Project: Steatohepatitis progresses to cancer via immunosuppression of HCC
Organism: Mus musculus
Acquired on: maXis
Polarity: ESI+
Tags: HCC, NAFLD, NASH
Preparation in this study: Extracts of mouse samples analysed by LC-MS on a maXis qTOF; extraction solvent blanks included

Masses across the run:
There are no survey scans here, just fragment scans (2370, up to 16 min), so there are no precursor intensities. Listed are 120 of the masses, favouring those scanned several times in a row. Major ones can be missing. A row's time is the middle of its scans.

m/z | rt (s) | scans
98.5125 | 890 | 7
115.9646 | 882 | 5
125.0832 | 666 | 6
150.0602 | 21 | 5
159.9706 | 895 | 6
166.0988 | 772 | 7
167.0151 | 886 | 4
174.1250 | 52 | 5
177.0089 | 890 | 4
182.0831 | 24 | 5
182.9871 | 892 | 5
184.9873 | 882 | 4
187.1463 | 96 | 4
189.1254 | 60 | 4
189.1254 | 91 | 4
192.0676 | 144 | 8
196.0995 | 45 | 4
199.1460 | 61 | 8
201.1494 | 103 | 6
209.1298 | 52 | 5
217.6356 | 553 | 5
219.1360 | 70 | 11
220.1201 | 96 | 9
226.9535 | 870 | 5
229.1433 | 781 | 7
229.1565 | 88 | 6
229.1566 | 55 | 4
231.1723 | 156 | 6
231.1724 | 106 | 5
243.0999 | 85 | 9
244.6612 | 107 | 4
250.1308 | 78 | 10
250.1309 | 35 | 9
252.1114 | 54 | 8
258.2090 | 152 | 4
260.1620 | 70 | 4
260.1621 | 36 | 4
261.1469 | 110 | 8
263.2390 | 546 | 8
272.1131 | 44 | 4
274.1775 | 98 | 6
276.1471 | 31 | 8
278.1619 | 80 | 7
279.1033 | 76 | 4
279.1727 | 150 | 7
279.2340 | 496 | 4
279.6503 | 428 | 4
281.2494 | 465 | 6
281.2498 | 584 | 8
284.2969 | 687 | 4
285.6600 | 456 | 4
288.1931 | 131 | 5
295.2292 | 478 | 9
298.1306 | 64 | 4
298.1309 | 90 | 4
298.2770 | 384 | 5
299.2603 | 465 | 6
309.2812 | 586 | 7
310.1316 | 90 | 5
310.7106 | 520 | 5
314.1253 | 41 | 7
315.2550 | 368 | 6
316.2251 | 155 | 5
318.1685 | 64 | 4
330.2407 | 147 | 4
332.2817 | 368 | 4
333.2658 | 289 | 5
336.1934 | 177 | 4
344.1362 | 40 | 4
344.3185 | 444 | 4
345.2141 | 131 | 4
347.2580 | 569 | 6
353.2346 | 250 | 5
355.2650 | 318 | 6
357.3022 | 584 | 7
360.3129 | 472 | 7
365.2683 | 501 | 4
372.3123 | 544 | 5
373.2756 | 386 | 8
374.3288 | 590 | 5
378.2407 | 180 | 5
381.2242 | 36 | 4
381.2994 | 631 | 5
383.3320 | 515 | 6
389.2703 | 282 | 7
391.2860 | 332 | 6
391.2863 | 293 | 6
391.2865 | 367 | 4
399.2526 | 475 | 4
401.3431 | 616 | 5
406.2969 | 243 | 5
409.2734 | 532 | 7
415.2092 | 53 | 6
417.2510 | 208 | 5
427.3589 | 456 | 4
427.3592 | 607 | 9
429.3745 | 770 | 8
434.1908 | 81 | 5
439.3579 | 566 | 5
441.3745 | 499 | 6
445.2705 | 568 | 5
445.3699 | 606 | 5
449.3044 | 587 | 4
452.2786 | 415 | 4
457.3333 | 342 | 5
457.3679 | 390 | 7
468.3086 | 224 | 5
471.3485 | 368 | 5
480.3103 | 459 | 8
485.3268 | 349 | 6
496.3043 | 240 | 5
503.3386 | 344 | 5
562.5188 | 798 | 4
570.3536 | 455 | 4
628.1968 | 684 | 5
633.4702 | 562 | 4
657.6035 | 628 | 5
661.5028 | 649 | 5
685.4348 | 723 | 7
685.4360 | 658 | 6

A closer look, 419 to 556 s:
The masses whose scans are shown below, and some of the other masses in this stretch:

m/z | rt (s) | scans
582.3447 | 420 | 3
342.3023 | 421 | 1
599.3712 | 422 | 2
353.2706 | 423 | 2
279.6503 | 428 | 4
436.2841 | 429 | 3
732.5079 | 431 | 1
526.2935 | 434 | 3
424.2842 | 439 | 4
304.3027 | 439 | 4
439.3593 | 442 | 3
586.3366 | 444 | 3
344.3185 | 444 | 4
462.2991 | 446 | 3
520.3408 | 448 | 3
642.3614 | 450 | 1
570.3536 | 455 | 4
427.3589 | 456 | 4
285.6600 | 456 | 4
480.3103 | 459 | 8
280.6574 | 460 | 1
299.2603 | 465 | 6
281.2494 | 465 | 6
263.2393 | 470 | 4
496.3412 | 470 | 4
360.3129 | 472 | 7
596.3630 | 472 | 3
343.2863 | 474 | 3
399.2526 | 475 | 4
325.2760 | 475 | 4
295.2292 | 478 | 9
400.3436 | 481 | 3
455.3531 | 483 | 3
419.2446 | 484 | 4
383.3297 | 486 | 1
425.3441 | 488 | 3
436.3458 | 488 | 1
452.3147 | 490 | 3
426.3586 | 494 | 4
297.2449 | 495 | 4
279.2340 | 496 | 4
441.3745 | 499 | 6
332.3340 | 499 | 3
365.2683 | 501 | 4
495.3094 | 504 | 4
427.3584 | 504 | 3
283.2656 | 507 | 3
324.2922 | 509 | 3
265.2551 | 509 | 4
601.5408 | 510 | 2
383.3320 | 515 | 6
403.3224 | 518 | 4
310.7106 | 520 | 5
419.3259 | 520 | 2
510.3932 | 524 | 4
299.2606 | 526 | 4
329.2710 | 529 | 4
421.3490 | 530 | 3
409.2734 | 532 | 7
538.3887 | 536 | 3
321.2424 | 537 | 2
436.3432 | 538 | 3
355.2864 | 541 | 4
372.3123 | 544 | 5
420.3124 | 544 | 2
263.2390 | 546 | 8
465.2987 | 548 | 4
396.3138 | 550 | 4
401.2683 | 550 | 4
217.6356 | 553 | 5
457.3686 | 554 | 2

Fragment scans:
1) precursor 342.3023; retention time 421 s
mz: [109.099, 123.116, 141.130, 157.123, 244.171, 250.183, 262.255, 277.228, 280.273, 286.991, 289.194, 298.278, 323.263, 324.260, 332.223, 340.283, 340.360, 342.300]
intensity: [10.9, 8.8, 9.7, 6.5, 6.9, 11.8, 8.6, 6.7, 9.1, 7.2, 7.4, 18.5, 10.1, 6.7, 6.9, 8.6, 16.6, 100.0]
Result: Best ion formula, uncertain: C20H40NO3+.

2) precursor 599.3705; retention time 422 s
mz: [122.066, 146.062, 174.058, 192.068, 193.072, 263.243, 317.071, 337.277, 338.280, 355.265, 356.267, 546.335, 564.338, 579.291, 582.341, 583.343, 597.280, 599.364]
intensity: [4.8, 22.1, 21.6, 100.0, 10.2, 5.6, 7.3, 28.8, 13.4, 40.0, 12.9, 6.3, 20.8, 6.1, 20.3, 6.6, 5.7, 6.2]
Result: Best ion formula, uncertain: C34H51N2O7+. This ion alone may not settle the call. (p = 0.59).
Peak assignments: 599.364 C34H51N2O7+ (precursor); 582.341 C34H48NO7+; 564.338 C34H46NO6+; 355.265 C24H35O2+; 337.277 C21H37O3+; 192.068 C10H10NO3+

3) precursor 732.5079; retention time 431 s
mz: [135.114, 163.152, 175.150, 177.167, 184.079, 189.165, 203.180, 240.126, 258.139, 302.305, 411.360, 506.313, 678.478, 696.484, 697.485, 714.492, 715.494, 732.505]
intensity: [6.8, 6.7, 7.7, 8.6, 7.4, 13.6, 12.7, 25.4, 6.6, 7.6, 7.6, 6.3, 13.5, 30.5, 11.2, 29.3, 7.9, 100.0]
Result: Best ion formula, uncertain: C42H70NO9+. (p = 0.55).
Peak assignments: 732.505 C42H70NO9+ (precursor); 714.492 C42H68NO8+; 696.484 C42H66NO7+; 678.478 C42H64NO6+; 506.313 C28H44NO7+; 411.360 C29H47O+; 302.305 C18H40NO2+; 240.126 C12H18NO4+; 203.180 C15H23+; 189.165 C14H21+; 175.150 C13H19+

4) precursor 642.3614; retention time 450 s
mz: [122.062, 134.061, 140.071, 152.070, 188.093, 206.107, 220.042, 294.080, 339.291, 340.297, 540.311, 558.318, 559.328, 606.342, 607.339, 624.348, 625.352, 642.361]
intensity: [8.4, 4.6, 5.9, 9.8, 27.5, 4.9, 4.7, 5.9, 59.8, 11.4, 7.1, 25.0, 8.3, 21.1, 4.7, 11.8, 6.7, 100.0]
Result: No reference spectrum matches. Formula candidates: C43H48NO4+, score 0.80. The first would be C43H47NO4 as [M+H]+. Under C43H48NO4+: peaks explained: 624.348 C43H46NO3+, 606.342 C43H44NO2+, 559.328 C39H43O3+, 558.318 C42H40N+, 540.311 C35H42NO4+, 294.080 C17H12NO4+, 188.093 C8H14NO4+, 152.070 C8H10NO2+, 140.071 C7H10NO2+, 134.061 C8H8NO+, 122.062 C7H8NO+. Neutral losses: H2O to 624.348, 2 H2O to 606.342.

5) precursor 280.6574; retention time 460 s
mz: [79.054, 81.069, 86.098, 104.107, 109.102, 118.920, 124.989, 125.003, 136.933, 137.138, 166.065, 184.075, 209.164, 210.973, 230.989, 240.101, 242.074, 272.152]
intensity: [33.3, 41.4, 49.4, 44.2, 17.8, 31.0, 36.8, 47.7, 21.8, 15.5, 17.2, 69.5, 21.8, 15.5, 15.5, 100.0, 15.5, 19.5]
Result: Likely inorganic or metal-containing ion. This scan alone may not settle the call. (p = 0.61)

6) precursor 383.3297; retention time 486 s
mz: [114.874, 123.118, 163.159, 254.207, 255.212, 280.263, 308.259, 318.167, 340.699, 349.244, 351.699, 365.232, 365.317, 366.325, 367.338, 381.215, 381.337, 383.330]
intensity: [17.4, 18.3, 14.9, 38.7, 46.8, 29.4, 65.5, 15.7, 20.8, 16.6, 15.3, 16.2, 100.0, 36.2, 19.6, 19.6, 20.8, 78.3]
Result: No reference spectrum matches. Formula candidates: C22H43N2O3+, score 0.61. The first would be C22H42N2O3 as [M+H]+. Under C22H43N2O3+: assigned ions: 365.317 C22H41N2O2+, 308.259 C19H34NO2+, 280.263 C18H34NO+, 255.212 C19H27+, 123.118 C9H15+. Neutral losses: H2O to 365.317.

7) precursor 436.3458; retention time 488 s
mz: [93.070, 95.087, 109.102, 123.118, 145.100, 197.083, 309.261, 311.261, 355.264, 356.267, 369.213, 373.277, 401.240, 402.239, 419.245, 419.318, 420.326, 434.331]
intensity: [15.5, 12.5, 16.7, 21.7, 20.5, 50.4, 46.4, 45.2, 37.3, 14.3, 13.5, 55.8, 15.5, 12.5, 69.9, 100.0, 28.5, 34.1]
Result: Best ion formula, uncertain: C26H46NO4+. (p = 0.59).
Peak assignments: 419.318 C26H43O4+; 373.277 C24H37O3+; 355.264 C24H35O2+; 311.261 C19H35O3+; 309.261 C23H33+; 197.083 C10H13O4+; 145.100 C11H13+; 123.118 C9H15+; 109.102 C8H13+; 95.087 C7H11+; 93.070 C7H9+

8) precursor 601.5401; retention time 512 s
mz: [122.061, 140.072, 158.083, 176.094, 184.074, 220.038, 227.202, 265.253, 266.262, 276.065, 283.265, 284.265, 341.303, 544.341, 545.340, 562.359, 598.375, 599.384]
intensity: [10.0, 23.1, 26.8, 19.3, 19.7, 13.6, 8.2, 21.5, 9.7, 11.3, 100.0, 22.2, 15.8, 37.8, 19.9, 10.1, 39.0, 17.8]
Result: Best ion formula, uncertain: C36H73O6+. Some main peaks are unassigned, so the spectrum may be mixed.

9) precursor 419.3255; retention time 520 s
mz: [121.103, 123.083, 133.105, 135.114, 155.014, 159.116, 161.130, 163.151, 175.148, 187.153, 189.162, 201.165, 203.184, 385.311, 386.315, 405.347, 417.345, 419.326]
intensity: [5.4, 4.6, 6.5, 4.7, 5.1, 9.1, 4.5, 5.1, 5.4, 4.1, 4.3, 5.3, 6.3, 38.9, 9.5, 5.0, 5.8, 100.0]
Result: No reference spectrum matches. No confident formula. Low-mass fragments fit 121.103 C9H13+.

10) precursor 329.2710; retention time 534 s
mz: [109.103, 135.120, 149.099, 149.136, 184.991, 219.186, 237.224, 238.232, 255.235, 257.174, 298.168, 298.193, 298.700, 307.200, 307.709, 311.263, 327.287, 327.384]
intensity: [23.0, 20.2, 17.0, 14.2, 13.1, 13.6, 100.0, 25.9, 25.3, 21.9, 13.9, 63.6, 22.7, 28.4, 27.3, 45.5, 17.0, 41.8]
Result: Best ion formula, uncertain: C19H37O4+. Some main peaks are unassigned, so the spectrum may be mixed.

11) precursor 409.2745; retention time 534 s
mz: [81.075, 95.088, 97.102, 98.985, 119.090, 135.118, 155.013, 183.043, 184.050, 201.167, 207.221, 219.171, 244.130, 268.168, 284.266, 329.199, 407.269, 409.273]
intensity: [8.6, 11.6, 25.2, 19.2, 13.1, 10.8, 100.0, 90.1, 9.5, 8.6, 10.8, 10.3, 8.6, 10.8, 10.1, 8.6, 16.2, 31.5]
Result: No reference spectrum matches. No confident formula. Low-mass fragments fit 135.118 C10H15+, 97.102 C7H13+, 95.088 C7H11+.

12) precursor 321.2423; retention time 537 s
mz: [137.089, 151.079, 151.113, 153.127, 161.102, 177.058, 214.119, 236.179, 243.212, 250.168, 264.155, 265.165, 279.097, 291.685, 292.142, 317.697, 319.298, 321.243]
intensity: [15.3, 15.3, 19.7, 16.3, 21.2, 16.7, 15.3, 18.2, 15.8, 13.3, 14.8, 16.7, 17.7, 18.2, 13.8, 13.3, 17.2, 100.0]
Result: Best ion formula, uncertain: C20H33O3+. This scan alone may not settle the call. Some main peaks are unassigned, so the spectrum may be mixed.

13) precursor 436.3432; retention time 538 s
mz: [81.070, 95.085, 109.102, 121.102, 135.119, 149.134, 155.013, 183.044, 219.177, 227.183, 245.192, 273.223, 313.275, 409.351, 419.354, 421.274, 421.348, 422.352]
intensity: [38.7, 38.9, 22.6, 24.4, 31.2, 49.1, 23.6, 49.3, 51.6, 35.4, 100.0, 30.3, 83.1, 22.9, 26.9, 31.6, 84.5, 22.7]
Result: Best ion formula, uncertain: C26H46NO4+. (p = 0.76).
Peak assignments: 313.275 C19H37O3+; 273.223 C19H29O+; 245.192 C17H25O+; 219.177 C15H23O+; 149.134 C11H17+; 121.102 C9H13+; 109.102 C8H13+; 95.085 C7H11+; 81.070 C6H9+

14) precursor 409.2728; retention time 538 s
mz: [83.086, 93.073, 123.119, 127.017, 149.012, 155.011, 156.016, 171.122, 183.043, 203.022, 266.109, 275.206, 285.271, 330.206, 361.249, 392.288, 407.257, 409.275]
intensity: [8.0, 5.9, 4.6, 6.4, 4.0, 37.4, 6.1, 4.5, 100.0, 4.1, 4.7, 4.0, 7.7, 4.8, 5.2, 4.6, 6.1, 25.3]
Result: Best ion formula, uncertain: C20H42O6P+. (p = 0.57).
Peak assignments: 409.275 C20H42O6P+ (precursor); 361.249 C19H38O4P+; 155.011 C3H8O5P+; 123.119 C9H15+; 83.086 C6H11+
Structure candidates for C20H41O6P [M+H]+, most likely first: dimethyl (2-tetradecyl-1,3-dioxan-5-yl) phosphate, CCCCCCCCCCCCCCC1OCC(OP(=O)(OC)OC)CO1, p=0.16; (5-pentadecyl-1,4-dioxan-2-yl)methyl dihydrogen phosphate, CCCCCCCCCCCCCCCC1COC(COP(=O)(O)O)CO1, p=0.07; other, p=0.77

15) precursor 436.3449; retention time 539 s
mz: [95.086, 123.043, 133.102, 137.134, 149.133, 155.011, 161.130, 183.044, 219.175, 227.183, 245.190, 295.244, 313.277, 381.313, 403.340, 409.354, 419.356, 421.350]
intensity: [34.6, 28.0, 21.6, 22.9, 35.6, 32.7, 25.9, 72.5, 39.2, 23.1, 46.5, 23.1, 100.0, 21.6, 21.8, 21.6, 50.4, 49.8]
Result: Best ion formula, uncertain: C26H46NO4+.

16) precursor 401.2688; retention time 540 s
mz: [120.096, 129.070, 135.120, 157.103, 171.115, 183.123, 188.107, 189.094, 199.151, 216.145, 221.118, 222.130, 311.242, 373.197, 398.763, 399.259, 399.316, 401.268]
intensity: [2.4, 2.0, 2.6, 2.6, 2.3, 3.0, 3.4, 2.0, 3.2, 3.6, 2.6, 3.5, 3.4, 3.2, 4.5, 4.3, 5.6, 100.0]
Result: Best ion formula, uncertain: C25H37O4+. This scan alone may not settle the call.

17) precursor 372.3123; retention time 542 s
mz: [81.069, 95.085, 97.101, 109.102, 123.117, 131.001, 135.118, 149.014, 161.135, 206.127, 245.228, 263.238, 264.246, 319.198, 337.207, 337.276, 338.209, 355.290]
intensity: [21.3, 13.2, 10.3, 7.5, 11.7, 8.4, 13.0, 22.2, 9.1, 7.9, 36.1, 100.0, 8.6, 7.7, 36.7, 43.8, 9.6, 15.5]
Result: Ion C21H42NO4+, likely [M+NH4]+ of C21H38O4; structure open. (p = 0.96).
Peak assignments: 337.276 C21H37O3+; 263.238 C18H31O+; 245.228 C18H29+; 161.135 C12H17+; 135.118 C10H15+; 123.117 C9H15+; 109.102 C8H13+; 97.101 C7H13+; 95.085 C7H11+; 81.069 C6H9+

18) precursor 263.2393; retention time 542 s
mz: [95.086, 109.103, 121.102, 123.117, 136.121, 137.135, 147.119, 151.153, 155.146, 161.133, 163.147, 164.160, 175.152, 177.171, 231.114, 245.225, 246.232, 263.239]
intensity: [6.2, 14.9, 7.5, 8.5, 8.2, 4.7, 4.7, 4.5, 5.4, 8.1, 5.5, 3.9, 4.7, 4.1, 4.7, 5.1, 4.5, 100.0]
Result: Ion formula C18H31O+; adduct and structure open. Possibly formed in the source.

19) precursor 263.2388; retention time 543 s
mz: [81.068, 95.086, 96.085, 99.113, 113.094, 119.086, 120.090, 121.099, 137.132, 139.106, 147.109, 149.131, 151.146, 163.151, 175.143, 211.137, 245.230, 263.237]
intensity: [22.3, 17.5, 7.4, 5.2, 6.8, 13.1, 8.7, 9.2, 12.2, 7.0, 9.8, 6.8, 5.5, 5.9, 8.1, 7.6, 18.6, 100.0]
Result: Ion formula C18H31O+; adduct and structure open. Possibly formed in the source.

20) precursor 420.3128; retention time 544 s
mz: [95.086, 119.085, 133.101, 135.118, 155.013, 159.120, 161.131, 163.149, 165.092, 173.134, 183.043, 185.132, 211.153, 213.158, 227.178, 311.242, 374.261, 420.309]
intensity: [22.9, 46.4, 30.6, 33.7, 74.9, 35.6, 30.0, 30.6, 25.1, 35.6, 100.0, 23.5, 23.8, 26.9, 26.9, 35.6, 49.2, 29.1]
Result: Best ion formula, uncertain: C25H42NO4+. (p = 0.61).
Peak assignments: 420.309 C25H42NO4+ (precursor); 227.178 C17H23+; 185.132 C14H17+; 183.043 C12H7O2+; 173.134 C13H17+; 165.092 C10H13O2+; 163.149 C12H19+; 135.118 C10H15+; 133.101 C10H13+; 119.085 C9H11+; 95.086 C7H11+

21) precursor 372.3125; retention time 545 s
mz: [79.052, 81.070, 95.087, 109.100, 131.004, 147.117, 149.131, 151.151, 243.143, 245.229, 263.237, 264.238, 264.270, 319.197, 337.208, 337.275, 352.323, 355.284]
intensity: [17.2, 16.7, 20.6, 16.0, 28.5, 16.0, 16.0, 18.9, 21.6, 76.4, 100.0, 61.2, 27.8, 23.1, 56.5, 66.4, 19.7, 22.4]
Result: Ion formula C21H42NO4+; adduct and structure open. This scan alone may not settle the call. (p = 0.93).
Peak assignments: 355.284 C21H39O4+; 337.275 C21H37O3+; 264.270 C18H34N+; 263.237 C18H31O+; 245.229 C18H29+; 147.117 C11H15+; 109.100 C8H13+; 95.087 C7H11+; 81.070 C6H9+

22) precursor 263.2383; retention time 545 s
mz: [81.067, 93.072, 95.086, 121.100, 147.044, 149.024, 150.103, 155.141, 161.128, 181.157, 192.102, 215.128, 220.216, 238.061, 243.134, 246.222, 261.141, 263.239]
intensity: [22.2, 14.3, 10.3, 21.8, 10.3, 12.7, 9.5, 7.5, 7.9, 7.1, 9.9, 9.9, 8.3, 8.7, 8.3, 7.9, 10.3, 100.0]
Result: Ion formula C18H31O+; adduct and structure open. This scan alone may not settle the call.

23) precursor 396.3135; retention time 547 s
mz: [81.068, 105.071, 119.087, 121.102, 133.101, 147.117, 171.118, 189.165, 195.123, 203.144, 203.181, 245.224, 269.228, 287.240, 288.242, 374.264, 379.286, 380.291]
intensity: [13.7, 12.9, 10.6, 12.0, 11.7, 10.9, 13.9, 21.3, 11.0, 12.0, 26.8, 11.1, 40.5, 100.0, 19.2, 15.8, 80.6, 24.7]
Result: A weak lead: MG 20:4, C23H38O4, [M+NH4]+. (p = 0.67).
Peak assignments: 379.286 C23H39O4+; 287.240 C20H31O+; 269.228 C20H29+; 203.181 C15H23+; 203.144 C14H19O+; 189.165 C14H21+; 171.118 C13H15+; 147.117 C11H15+; 133.101 C10H13+; 121.102 C9H13+; 119.087 C9H11+; 105.071 C8H9+

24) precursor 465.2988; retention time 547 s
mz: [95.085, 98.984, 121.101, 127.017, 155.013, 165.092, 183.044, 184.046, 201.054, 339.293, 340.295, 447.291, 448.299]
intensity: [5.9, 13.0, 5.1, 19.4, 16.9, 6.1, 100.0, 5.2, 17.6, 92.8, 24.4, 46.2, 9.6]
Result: Ion C23H46O7P+, likely [M+H]+ of C23H45O7P; structure open. (p = 0.94).
Peak assignments: 447.291 C23H44O6P+; 339.293 C21H39O3+; 165.092 C10H13O2+; 121.101 C9H13+; 98.984 H4O4P+; 95.085 C7H11+
Structure candidates for C23H45O7P [M+H]+, most likely first: CCCCCCCCC=CCCCCCCCC(=O)OCC(O)COP(=O)(O)OCC, p=0.48; CCCCCCCCC=CCCCCCCCC(=O)OCC(O)COP(=O)(OC)OC, p=0.19; other, p=0.33

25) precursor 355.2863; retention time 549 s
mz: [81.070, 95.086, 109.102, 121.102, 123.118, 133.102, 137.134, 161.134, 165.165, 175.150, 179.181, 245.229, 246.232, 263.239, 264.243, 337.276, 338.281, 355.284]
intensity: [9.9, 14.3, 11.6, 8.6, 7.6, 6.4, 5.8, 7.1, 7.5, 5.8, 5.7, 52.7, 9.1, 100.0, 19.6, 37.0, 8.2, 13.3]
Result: Appears at about the same time as scan 17, and together they fit one molecule, C21H38O4, as [M+NH4]+ there and [M+H]+ here. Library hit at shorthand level: MG 18:2 | C21H38O4 | [M+H]+.
Peak assignments: 355.284 C21H39O4+ (precursor); 337.276 C21H37O3+; 263.239 C18H31O+; 245.229 C18H29+; 179.181 C13H23+; 175.150 C13H19+; 165.165 C12H21+; 161.134 C12H17+; 137.134 C10H17+; 133.102 C10H13+; 123.118 C9H15+; 121.102 C9H13+; 109.102 C8H13+; 95.086 C7H11+; 81.070 C6H9+

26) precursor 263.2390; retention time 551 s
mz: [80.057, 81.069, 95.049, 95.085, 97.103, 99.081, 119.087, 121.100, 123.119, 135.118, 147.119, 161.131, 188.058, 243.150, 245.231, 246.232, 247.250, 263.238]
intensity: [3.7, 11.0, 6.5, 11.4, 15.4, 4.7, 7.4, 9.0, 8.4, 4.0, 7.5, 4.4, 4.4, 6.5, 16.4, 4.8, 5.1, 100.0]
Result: Ion formula C18H31O+; adduct and structure open. Possibly formed in the source.

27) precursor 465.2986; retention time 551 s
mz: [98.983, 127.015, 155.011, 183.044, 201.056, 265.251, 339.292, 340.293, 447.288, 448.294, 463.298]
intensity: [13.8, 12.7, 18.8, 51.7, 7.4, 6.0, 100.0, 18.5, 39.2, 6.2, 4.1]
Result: Best ion formula, uncertain: C23H46O7P+. This scan alone may not settle the call. (p = 0.74).
Peak assignments: 447.288 C23H44O6P+; 339.292 C21H39O3+; 265.251 C18H33O+; 155.011 C3H8O5P+; 127.015 C2H8O4P+
Structure candidates for C23H45O7P [M+H]+, most likely first: CCCCCCCCC=CCCCCCCCC(=O)OCC(O)COP(=O)(O)OCC, p=0.24; CCCCCCCCC=CCCCCCCCC(=O)OCC(O)COP(=O)(OC)OC, p=0.10; other, p=0.66

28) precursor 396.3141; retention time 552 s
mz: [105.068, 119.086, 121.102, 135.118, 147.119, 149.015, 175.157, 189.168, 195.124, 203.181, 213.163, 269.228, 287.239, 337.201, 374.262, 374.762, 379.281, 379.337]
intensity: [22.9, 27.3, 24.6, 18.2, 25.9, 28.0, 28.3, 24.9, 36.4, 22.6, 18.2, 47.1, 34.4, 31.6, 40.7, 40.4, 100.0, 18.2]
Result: Ion formula C23H42NO4+; adduct and structure open. This scan alone may not settle the call.

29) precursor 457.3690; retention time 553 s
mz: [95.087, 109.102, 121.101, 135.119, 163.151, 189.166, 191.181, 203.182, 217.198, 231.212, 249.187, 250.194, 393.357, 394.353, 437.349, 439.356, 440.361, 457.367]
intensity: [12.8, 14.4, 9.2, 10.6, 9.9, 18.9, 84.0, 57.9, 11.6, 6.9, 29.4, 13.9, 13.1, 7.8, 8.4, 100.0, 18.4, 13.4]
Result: Tentatively Oleanolic acid, CC1(C)CCC2(C(=O)O)CCC3(C)C(=CCC4C5(C)CCC(O)C(C)(C)C5CCC43C)C2C1 or a related isomer (C30H48O3, [M+H]+). (p = 0.63). Likely class: Prenol lipids.
Peak assignments: 457.367 C30H49O3+ (precursor); 439.356 C30H47O2+; 393.357 C29H45+; 249.187 C16H25O2+; 231.212 C17H27+; 217.198 C16H25+; 203.182 C15H23+; 191.181 C14H23+; 189.166 C14H21+; 121.101 C9H13+; 109.102 C8H13+; 95.087 C7H11+
Structure candidates for C30H48O3 [M+H]+, most likely first: Oleanolic acid, CC1(C)CCC2(C(=O)O)CCC3(C)C(=CCC4C5(C)CCC(O)C(C)(C)C5CCC43C)C2C1, p=0.19; Ursolic acid, CC1CCC2(C(=O)O)CCC3(C)C(=CCC4C5(C)CCC(O)C(C)(C)C5CCC43C)C2C1C, p=0.12; Katonic acid, CC1(C(=O)O)CCC2(C)CCC3(C)C(=CCC4C5(C)CCC(O)C(C)(C)C5CCC43C)C2C1, p=0.07; Ursolic acid (Malol), CC1CC(C(=O)O)C2CCC3(C)C(=CCC4C5(C)CCC(O)C(C)(C)C5CCC43C)C2C1C, p=0.05; Oleanolic Acid (Caryophyllin), CC1(C)CC(C(=O)O)C2CCC3(C)C(=CCC4C5(C)CCC(O)C(C)(C)C5CCC43C)C2C1, p=0.05; other, p=0.52

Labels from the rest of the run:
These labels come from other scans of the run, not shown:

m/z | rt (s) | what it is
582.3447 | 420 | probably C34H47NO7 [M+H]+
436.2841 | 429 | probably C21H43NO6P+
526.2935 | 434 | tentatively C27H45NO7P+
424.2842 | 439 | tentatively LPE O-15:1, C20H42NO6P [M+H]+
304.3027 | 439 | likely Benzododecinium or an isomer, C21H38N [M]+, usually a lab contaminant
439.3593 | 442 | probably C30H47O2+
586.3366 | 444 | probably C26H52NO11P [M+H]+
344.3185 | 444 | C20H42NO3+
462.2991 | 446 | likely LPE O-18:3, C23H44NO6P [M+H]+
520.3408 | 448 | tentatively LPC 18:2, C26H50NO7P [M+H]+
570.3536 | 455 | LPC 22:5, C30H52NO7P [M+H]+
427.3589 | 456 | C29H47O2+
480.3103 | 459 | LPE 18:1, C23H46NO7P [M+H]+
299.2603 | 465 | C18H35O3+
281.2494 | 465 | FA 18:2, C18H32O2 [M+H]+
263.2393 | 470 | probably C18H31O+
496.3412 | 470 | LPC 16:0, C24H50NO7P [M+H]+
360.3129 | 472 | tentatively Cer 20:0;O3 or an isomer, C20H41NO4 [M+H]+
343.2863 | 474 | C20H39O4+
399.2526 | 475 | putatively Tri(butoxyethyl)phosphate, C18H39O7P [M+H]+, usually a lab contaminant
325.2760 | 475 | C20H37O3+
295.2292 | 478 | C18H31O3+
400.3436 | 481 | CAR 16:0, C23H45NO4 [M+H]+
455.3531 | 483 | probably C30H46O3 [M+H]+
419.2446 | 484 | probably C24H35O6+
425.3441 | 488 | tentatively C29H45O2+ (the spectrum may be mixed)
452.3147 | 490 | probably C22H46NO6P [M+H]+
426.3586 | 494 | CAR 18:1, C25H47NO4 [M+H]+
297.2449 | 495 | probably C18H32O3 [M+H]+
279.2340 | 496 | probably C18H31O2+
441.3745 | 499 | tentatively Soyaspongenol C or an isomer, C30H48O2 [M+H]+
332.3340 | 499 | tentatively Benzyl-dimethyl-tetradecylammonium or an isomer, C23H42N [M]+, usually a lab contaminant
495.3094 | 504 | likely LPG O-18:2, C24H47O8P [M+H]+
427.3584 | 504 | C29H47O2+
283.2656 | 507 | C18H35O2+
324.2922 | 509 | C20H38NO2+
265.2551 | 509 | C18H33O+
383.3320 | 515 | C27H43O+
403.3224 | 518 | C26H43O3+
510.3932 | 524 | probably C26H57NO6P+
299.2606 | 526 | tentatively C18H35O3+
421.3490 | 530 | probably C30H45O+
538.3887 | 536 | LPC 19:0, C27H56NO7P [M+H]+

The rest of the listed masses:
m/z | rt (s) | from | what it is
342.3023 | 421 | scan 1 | tentatively C20H40NO3+
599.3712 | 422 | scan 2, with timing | probably [M+NH4]+ of the molecule that gives 582.3447 (C34H47NO7)
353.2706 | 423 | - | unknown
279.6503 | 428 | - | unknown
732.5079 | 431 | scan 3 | tentatively C42H70NO9+
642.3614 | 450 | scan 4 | unknown
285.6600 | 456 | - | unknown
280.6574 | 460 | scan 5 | probably an inorganic or metal-containing ion
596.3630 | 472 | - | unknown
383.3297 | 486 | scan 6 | unknown
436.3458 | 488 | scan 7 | tentatively C26H46NO4+
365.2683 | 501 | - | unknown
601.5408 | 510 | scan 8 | tentatively C36H73O6+ (the spectrum may be mixed)
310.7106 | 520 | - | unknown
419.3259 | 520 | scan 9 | unknown
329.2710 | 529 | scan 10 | tentatively C19H37O4+ (the spectrum may be mixed)
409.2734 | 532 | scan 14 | tentatively C20H42O6P+
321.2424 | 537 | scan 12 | tentatively C20H33O3+ (the spectrum may be mixed)
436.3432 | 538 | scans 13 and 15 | tentatively C26H46NO4+
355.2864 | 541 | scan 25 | putatively MG 18:2, C21H38O4 [M+H]+
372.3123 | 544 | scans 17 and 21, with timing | probably [M+NH4]+ of the molecule that gives 355.2864 (putatively MG 18:2)
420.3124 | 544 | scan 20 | tentatively C25H42NO4+
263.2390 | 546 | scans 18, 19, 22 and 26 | probably C18H31O+
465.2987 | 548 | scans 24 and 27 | probably C23H45O7P [M+H]+
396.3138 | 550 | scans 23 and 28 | tentatively MG 20:4, C23H38O4 [M+NH4]+
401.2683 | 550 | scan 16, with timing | tentatively C25H37O4+, though it may just be [M+Na]+ of the molecule that gives 396.3138 (tentatively MG 20:4)
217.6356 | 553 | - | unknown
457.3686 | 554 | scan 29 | tentatively Oleanolic acid or an isomer, C30H48O3 [M+H]+

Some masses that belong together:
- At 420 s, 2 masses probably come from one molecule, C34H47NO7: 582.3447 [M+H]+ and 599.3712 [M+NH4]+.
- At 541 s, 2 masses probably come from one molecule, putatively MG 18:2 (C21H38O4): 355.2864 [M+H]+ and 372.3123 [M+NH4]+.